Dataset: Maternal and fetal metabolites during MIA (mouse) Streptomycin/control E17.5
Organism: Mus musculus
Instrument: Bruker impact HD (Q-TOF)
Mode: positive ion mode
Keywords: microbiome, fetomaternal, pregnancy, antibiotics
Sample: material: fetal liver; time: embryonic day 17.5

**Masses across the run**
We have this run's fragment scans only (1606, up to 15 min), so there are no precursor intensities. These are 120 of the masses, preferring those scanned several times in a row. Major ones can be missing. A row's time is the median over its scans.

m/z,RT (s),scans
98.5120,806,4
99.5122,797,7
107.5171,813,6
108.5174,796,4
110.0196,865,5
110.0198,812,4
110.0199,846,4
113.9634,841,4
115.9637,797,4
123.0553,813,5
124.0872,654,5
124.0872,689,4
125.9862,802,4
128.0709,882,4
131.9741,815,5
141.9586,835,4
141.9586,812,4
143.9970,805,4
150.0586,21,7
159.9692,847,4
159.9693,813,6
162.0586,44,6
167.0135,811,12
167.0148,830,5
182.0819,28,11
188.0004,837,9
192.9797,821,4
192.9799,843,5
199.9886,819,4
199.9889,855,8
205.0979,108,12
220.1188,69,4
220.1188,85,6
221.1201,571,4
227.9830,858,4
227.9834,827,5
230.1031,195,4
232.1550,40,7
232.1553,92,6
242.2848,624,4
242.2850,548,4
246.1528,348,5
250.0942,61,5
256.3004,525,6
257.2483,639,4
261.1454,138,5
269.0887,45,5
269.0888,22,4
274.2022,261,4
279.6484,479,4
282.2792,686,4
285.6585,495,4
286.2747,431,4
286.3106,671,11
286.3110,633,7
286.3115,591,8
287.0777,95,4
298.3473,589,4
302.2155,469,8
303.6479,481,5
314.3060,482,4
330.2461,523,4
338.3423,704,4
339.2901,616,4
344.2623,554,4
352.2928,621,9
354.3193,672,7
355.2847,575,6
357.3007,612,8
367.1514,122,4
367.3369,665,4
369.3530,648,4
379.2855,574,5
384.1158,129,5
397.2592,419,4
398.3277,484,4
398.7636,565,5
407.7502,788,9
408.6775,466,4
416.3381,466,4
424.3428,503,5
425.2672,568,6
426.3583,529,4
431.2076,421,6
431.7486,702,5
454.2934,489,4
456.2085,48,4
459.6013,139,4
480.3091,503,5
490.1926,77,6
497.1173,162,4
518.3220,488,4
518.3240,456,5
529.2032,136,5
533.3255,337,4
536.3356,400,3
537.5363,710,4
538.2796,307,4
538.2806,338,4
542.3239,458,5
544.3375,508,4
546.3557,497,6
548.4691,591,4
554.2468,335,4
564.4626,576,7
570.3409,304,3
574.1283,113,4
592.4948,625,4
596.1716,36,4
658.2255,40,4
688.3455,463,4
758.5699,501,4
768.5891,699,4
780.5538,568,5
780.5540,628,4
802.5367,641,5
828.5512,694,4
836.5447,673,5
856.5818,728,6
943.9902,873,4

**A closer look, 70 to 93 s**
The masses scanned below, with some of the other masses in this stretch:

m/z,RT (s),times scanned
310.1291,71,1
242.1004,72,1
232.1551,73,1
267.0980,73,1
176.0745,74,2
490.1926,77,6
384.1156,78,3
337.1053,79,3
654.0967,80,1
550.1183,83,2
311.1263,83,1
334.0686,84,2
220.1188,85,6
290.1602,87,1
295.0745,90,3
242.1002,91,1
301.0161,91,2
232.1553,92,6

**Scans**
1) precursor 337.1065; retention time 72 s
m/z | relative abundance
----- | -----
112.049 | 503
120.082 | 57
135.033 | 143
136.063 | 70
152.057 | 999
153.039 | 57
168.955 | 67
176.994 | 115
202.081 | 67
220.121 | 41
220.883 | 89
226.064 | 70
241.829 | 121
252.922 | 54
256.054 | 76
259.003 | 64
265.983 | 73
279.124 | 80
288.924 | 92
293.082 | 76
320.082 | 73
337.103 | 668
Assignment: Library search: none. Ranked ion formulas (unconfirmed): C15H18ClN4O3+ 0.17. Fragments with one fitting formula: 120.082 C8H10N+, 112.049 C4H6N3O+.

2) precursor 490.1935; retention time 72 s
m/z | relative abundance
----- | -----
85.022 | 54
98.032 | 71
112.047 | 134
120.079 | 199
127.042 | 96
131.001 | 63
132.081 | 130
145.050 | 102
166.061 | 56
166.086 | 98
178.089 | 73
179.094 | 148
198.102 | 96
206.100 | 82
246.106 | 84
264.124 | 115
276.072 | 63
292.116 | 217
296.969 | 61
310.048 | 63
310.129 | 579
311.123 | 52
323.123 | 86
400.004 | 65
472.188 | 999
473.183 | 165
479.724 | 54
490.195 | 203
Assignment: Ion C21H32NO12+, likely [M+H]+ of C21H31NO12; structure open. This scan alone may not settle the call. Confidence 0.92.
Peaks:
  490.195 = precursor
  310.129 = C15H20NO6+
  292.116 = C15H18NO5+
  276.072 = C10H14NO8+
  264.124 = C14H18NO4+
  166.086 = C9H12NO2+
  145.050 = C6H9O4+
  132.081 = C9H10N+

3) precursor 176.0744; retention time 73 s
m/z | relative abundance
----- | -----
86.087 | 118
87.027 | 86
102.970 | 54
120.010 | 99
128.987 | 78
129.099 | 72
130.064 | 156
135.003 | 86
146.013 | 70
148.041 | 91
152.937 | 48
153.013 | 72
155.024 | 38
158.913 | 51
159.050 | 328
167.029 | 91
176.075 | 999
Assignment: Best ion formula, uncertain: C7H14NO2S+. This scan alone may not settle the call.

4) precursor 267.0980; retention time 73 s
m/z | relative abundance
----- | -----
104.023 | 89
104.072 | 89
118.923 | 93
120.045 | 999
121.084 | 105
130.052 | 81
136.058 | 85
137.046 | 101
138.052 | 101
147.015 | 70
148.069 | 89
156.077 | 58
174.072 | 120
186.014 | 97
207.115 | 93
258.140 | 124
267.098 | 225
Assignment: [M+H]+ of C12H14N2O5; a weak lead is Aminobenzoyl-glutamate, Nc1ccc(C(=O)NC(CCC(=O)O)C(=O)O)cc1 or something close to it. Confidence 0.55. Class: Carboxylic acids and derivatives.
Peaks:
  267.098 = precursor
  137.046 = C4H9O5+
  120.045 = C7H6NO+
  104.072 = C4H10NO2+
Structure candidates for C12H14N2O5 [M+H]+, most likely first:
  Aminobenzoyl-glutamate, Nc1ccc(C(=O)NC(CCC(=O)O)C(=O)O)cc1, p=33%
  other, p=67%

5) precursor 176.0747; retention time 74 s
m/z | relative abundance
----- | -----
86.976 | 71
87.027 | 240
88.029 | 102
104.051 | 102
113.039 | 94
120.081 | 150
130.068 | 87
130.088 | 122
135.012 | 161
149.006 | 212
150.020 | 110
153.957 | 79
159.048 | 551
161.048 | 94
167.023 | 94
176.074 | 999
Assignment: Best ion formula, uncertain: C7H14NO2S+. This scan alone may not settle the call.

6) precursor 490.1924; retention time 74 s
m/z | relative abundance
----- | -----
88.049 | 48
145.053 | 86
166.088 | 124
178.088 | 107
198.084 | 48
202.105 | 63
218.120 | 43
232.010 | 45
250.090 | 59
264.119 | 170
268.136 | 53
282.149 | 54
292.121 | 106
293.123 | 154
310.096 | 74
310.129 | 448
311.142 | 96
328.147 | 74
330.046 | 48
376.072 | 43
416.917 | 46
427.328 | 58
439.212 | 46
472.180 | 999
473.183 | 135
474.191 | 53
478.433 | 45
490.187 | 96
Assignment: Ion C21H32NO12+, likely [M+H]+ of C21H31NO12; structure open. This scan alone may not settle the call. Confidence 0.93.
Peaks:
  490.187 = precursor
  472.180 = C21H30NO11+ loss of H2O
  330.046 = C12H12NO10+
  310.129 = C15H20NO6+
  293.123 = C12H21O8+
  282.149 = C18H20NO2+
  250.090 = C9H16NO7+
  232.010 = C7H6NO8+

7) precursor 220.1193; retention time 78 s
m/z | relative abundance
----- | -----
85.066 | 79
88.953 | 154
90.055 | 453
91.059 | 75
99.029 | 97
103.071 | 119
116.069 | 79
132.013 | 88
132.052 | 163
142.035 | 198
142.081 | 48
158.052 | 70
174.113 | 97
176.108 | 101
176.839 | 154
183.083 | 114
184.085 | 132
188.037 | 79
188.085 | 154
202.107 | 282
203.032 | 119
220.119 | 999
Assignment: Ion C9H18NO5+, likely [M+H]+ of C9H17NO5; structure open.

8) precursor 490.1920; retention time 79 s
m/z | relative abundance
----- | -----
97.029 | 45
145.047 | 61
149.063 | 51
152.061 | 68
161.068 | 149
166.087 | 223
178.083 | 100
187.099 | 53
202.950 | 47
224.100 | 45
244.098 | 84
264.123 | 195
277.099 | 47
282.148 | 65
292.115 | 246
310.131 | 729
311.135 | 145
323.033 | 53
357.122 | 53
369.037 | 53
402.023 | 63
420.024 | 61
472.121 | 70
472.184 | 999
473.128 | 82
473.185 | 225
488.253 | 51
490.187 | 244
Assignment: Ion C21H32NO12+, likely [M+H]+ of C21H31NO12; structure open. Confidence 0.94.
Peaks:
  490.187 = precursor
  472.184 = C21H30NO11+ loss of H2O
  282.148 = C18H20NO2+
  264.123 = C14H18NO4+
  244.098 = C14H14NO3+
  166.087 = C9H12NO2+
  97.029 = C5H5O2+

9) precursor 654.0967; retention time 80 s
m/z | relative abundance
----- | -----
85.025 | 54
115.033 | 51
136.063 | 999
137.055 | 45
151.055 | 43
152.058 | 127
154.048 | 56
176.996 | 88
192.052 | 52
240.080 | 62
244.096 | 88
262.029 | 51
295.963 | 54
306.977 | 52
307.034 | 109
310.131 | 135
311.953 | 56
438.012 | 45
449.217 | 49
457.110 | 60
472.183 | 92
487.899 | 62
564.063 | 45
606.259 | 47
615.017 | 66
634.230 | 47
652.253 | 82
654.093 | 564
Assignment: Best ion formula, uncertain: C19H26N7O15P2+. Confidence 0.63.
Structure candidates for C19H25N7O15P2 [M+H]+, most likely first:
  Nc1ncnc2c1ncn2C1OC(CO)C(OP(=O)(O)OCC2OC(n3ccc(=O)[nH]c3=O)C(O)C2OP(=O)(O)O)C1O, p=35%
  Nc1ncnc2c1ncn2C1OC(COP(=O)(OCC2OC(n3ccc(=O)[nH]c3=O)C(O)C2O)OP(=O)(O)O)C(O)C1O, p=6%
  Nc1ncnc2c1ncn2C1OC(COP(=O)(O)OP(=O)(O)OCC2OC(n3ccc(=O)[nH]c3=O)C(O)C2O)C(O)C1O, p=4%
  other, p=55%

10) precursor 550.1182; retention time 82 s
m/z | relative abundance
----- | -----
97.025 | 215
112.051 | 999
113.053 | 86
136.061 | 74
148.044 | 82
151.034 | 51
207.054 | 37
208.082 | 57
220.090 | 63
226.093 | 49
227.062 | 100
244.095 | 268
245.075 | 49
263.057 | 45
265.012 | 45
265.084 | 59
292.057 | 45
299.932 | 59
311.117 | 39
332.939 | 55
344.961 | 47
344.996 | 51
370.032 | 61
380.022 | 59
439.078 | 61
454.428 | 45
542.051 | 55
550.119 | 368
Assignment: Best ion formula, uncertain: C18H25N5O13P+. Confidence 0.51.
Peaks:
  550.119 = precursor
  344.961 = C6H6N2O13P+
  151.034 = C3H7N2O5+
Structure candidates for C18H24N5O13P [M+H]+, most likely first:
  Nc1ccn(C2OC(CO)C(OP(=O)(O)OCC3OC(n4ccc(=O)[nH]c4=O)C(O)C3O)C2O)c(=O)n1, p=21%
  Nc1ccn(C2OC(COP(=O)(O)OC3C(CO)OC(n4ccc(=O)[nH]c4=O)C3O)C(O)C2O)c(=O)n1, p=10%
  Nc1ccn(C2OC(CO)C(OP(=O)(O)C(O)C3OC(n4ccc(=O)[nH]c4=O)C(O)C3O)C2O)c(=O)n1, p=8%
  Nc1ccn(C2OC(CO)C(C(OP(=O)(O)O)C3OC(n4ccc(=O)[nH]c4=O)C(O)C3O)C2O)c(=O)n1, p=5%
  Nc1ccn(C2OC(CC3(CO)OC(n4ccc(=O)[nH]c4=O)C(O)C3OP(=O)(O)O)C(O)C2O)c(=O)n1, p=4%
  other, p=52%

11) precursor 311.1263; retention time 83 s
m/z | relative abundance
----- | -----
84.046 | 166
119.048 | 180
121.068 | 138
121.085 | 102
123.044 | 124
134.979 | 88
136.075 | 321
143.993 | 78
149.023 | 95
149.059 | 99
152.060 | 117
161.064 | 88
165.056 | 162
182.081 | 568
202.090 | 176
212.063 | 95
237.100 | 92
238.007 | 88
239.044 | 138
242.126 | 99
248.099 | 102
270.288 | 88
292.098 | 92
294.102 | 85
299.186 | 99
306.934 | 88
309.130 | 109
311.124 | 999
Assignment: [M+H]+ of C14H18N2O6; probably Glutamyltyrosine, NC(CCC(=O)NC(Cc1ccc(O)cc1)C(=O)O)C(=O)O or a near isomer. Confidence 0.74. Class: Carboxylic acids and derivatives.
Peaks:
  311.124 = precursor
  182.081 = C9H12NO3+
  165.056 = C9H9O3+
  149.059 = C9H9O2+
  149.023 = C8H5O3+
  143.993 = C4H2NO5+
  136.075 = C8H10NO+
  123.044 = C7H7O2+
  121.085 = C5H13O3+
  119.048 = C8H7O+
  84.046 = C4H6NO+
Structure candidates for C14H18N2O6 [M+H]+, most likely first:
  Glutamyltyrosine, NC(CCC(=O)NC(Cc1ccc(O)cc1)C(=O)O)C(=O)O, p=45%
  alpha-Glutamyl-Tyrosine, NC(CCC(=O)O)C(=O)NC(Cc1ccc(O)cc1)C(=O)O, p=9%
  other, p=46%

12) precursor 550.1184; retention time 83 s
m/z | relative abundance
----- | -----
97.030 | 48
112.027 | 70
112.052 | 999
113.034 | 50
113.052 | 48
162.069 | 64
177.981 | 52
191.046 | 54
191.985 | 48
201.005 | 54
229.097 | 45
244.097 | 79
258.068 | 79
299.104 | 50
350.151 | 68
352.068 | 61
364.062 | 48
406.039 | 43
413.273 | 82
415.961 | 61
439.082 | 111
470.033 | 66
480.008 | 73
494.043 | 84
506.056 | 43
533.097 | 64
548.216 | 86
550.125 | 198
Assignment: Best ion formula, uncertain: C18H25N5O13P+. Confidence 0.58.
Peaks:
  506.056 = C15H17N5O13P+ loss of C3H8
  470.033 = C15H13N5O11P+
  201.005 = C6H6N2O4P+
  113.034 = C4H5N2O2+
  97.030 = C5H5O2+
Structure candidates for C18H24N5O13P [M+H]+, most likely first:
  Nc1ccn(C2OC(CO)C(OP(=O)(O)OCC3OC(n4ccc(=O)[nH]c4=O)C(O)C3O)C2O)c(=O)n1, p=15%
  Nc1ccn(C2OC(CO)C(C(OP(=O)(O)O)C3OC(n4ccc(=O)[nH]c4=O)C(O)C3O)C2O)c(=O)n1, p=12%
  Nc1ccn(C2OC(CO)C(OP(=O)(O)C(O)C3OC(n4ccc(=O)[nH]c4=O)C(O)C3O)C2O)c(=O)n1, p=12%
  Nc1ccn(C2OC(CC3(CO)OC(n4ccc(=O)[nH]c4=O)C(O)C3OP(=O)(O)O)C(O)C2O)c(=O)n1, p=7%
  Nc1ccn(C2OC(COP(=O)(O)OC3C(CO)OC(n4ccc(=O)[nH]c4=O)C3O)C(O)C2O)c(=O)n1, p=6%
  other, p=48%

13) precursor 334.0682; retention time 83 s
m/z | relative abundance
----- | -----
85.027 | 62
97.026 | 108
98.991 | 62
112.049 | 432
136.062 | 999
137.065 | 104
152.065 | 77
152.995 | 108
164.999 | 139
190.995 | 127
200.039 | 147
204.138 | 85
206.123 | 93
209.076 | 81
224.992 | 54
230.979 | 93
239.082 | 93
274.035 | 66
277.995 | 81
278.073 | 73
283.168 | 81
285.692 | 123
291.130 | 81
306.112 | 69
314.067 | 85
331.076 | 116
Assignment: Level 4: C15H13FN3O3S+.
Peaks:
  278.073 = C13H13FN3OS+ loss of C2O2
  274.035 = C14H9FNO2S+ loss of CH4N2O
  112.049 = C4H6N3O+

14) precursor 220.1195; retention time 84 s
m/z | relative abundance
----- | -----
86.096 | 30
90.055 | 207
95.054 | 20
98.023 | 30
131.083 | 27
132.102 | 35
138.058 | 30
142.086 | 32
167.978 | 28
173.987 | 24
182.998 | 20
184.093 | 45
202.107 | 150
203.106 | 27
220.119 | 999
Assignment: [M+H]+ of C9H17NO5, probably pantothenic acid, CC(C)(CO)C(O)C(=O)NCCC(=O)O. Confidence 0.88. Class: Organooxygen compounds.
Peaks:
  220.119 = precursor
  202.107 = C9H16NO4+ loss of H2O
  142.086 = C7H12NO2+ loss of C2H6O3
  132.102 = C6H14NO2+ loss of C3H4O3
  98.023 = C4H4NO2+
  90.055 = C3H8NO2+
  86.096 = C5H12N+
Structure candidates for C9H17NO5 [M+H]+, most likely first:
  pantothenic acid, CC(C)(CO)C(O)C(=O)NCCC(=O)O, p=88%
  other, p=12%

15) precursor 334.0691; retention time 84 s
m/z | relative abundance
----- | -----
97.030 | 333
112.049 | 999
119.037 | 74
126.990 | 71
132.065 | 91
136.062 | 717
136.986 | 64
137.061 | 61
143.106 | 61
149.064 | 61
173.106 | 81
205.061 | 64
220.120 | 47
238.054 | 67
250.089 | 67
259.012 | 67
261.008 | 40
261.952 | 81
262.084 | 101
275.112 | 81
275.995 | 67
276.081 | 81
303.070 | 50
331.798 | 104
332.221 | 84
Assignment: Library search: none. Formula: undetermined. Fragments with one fitting formula: 132.065 C5H10NO3+, 112.049 C4H6N3O+.

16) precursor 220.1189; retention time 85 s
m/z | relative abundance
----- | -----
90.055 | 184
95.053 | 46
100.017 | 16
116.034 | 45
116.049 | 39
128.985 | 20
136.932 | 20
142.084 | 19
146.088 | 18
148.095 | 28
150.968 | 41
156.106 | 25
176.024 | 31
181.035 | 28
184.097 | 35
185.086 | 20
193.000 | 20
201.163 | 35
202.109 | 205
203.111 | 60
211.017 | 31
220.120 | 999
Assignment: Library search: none. Ranked ion formulas (unconfirmed): C9H18NO5+ 0.84. If right, neutral C9H17NO5, [M+H]+. If C9H18NO5+: assigned product ions: 202.109 C9H16NO4+, 184.097 C9H14NO3+, 148.095 C6H14NO3+, 116.049 C8H6N+, 116.034 C4H6NO3+, 90.055 C3H8NO2+. Losses from the precursor: H2O to 202.109, 2 H2O to 184.097.

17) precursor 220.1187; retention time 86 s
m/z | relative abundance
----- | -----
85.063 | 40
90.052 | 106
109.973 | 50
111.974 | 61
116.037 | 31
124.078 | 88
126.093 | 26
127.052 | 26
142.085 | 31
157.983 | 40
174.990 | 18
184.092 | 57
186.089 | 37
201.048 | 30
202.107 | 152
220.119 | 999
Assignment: [M+H]+ of C9H17NO5; a weak lead is pantothenic acid, CC(C)(CO)C(O)C(=O)NCCC(=O)O or something close to it.

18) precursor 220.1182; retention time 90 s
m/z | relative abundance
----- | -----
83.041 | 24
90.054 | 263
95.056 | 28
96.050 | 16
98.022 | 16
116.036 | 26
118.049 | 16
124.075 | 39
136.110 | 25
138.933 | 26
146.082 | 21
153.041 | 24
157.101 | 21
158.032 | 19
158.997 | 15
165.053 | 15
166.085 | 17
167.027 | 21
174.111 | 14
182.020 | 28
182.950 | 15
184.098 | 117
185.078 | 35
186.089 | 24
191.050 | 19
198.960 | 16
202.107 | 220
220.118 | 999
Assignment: [M+H]+ of C9H17NO5, probably pantothenic acid, CC(C)(CO)C(O)C(=O)NCCC(=O)O. Confidence 0.87. Class: Organooxygen compounds.
Peaks:
  220.118 = precursor
  202.107 = C9H16NO4+ loss of H2O
  184.098 = C9H14NO3+ loss of 2 H2O
  174.111 = C8H16NO3+ loss of CH2O2
  166.085 = C9H12NO2+ loss of 3 H2O
  146.082 = C6H12NO3+ from *NC(=O)C(O)C(C)(C)CO
  124.075 = C7H10NO+
  118.049 = C4H8NO3+ from *C(=O)NCCC(=O)O
  90.054 = C3H8NO2+
Structure candidates for C9H17NO5 [M+H]+, most likely first:
  pantothenic acid, CC(C)(CO)C(O)C(=O)NCCC(=O)O, p=87%
  other, p=13%

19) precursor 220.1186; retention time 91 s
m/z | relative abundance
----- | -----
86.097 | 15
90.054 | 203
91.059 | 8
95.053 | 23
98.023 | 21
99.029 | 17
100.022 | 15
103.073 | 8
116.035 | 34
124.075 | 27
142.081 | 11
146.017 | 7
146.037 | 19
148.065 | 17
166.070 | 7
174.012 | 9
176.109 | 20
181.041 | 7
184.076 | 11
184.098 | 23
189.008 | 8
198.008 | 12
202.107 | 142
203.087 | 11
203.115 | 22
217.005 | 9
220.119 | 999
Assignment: [M+H]+ of C9H17NO5, probably pantothenic acid, CC(C)(CO)C(O)C(=O)NCCC(=O)O. Confidence 0.89. Class: Organooxygen compounds.
Peaks:
  220.119 = precursor
  202.107 = C9H16NO4+ loss of H2O
  184.098 = C9H14NO3+ loss of 2 H2O
  124.075 = C7H10NO+
  116.035 = C4H6NO3+ from *C(=O)NCCC(=O)O
  98.023 = C4H4NO2+
  90.054 = C3H8NO2+
  86.097 = C5H12N+
Structure candidates for C9H17NO5 [M+H]+, most likely first:
  pantothenic acid, CC(C)(CO)C(O)C(=O)NCCC(=O)O, p=89%
  other, p=11%

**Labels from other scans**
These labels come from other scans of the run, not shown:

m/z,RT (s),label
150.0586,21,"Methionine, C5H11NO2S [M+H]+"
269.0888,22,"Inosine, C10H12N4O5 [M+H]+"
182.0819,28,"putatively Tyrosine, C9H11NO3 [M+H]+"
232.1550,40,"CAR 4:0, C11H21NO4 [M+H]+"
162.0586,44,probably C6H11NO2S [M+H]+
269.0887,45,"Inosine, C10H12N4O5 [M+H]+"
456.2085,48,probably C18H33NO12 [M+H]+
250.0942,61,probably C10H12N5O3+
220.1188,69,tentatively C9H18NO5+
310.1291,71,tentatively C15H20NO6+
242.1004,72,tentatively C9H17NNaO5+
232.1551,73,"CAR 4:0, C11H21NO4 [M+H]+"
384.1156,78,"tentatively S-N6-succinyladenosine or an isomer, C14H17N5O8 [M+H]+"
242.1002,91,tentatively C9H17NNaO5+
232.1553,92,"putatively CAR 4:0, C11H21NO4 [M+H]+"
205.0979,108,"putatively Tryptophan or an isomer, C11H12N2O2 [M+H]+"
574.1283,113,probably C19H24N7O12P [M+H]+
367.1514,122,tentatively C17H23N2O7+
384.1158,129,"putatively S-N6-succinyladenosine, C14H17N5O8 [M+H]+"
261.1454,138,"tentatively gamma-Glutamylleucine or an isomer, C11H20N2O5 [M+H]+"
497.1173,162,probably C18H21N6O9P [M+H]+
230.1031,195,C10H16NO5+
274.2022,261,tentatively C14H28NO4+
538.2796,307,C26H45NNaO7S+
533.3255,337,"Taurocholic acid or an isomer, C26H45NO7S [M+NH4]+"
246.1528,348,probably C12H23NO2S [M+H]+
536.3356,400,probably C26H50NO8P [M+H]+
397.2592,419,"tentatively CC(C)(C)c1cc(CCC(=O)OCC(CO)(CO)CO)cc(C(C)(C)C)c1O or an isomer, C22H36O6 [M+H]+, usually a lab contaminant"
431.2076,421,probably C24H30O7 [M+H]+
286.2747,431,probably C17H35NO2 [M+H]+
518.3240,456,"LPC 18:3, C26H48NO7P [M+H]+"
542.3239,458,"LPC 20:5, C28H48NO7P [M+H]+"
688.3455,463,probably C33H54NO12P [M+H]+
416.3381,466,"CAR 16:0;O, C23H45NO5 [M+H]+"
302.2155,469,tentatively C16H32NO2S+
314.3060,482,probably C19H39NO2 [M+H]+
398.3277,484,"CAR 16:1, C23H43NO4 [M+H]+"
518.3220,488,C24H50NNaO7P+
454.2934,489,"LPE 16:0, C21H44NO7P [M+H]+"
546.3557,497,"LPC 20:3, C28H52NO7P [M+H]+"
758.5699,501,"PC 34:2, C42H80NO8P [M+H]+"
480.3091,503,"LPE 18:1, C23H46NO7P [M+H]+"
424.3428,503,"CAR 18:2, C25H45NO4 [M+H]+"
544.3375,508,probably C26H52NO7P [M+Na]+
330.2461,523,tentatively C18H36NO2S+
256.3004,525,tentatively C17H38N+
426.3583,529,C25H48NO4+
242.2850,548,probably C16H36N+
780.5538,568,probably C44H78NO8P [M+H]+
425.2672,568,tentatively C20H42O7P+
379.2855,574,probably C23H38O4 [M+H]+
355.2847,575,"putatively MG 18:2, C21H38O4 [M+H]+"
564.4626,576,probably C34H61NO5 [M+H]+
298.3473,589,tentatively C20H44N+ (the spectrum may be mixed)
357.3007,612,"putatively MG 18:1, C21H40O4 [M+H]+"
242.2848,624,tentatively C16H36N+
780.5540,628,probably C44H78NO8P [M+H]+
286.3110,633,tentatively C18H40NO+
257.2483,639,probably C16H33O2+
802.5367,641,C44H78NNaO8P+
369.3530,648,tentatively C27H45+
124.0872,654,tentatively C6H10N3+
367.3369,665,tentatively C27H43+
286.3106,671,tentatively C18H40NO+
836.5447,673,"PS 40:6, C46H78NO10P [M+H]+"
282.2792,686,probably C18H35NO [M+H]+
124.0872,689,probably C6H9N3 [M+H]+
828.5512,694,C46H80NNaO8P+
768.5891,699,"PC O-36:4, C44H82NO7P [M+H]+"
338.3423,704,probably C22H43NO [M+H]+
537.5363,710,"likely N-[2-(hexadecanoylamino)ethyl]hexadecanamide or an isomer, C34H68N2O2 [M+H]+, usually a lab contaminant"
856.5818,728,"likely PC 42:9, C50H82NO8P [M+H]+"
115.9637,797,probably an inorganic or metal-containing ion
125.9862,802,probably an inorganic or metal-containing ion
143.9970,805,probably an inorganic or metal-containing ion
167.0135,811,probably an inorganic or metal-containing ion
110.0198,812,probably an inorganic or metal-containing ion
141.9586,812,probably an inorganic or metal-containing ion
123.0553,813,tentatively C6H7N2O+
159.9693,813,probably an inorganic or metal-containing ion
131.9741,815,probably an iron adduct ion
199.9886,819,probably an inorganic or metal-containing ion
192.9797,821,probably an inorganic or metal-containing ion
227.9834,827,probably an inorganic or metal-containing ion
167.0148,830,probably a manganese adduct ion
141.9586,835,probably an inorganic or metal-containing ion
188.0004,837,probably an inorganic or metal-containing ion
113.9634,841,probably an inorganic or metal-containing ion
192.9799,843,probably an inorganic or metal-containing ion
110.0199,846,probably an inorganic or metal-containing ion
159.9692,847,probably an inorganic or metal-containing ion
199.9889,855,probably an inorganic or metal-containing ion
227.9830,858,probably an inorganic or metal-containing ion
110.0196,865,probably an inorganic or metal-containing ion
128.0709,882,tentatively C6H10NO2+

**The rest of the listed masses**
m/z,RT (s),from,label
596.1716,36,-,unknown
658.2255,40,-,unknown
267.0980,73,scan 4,"tentatively Aminobenzoyl-glutamate or an isomer, C12H14N2O5 [M+H]+"
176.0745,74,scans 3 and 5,tentatively C7H14NO2S+
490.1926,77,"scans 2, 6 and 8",probably C21H31NO12 [M+H]+
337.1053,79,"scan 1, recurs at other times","unknown (perhaps background, or a peak's tail)"
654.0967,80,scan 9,tentatively C19H26N7O15P2+
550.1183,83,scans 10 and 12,tentatively C18H25N5O13P+
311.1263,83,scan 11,"likely Glutamyltyrosine or an isomer, C14H18N2O6 [M+H]+"
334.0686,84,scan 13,C15H13FN3O3S+
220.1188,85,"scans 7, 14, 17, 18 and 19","likely pantothenic acid, C9H17NO5 [M+H]+"
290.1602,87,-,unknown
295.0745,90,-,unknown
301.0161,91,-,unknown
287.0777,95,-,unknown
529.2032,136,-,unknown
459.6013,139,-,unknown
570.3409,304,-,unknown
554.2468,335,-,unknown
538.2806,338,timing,probably [M+Na]+ of the molecule that gives 533.3255 (Taurocholic acid or an isomer)
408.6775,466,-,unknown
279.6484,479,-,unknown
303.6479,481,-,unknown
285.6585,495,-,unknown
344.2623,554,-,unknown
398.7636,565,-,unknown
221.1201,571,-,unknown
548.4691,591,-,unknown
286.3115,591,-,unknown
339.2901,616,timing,probably [M+H-H2O]+ of the molecule that gives 357.3007 (putatively MG 18:1)
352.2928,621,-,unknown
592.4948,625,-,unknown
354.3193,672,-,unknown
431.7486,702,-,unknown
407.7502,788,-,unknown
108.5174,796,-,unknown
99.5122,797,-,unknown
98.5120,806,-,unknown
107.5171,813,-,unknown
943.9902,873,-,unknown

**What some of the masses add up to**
- At 337 s, 2 masses probably come from one molecule, Taurocholic acid or an isomer (C26H45NO7S): 533.3255 [M+NH4]+ and 538.2806 [M+Na]+.
- At 612 s, 2 masses probably come from one molecule, putatively MG 18:1 (C21H40O4): 357.3007 [M+H]+ and 339.2901 [M+H-H2O]+.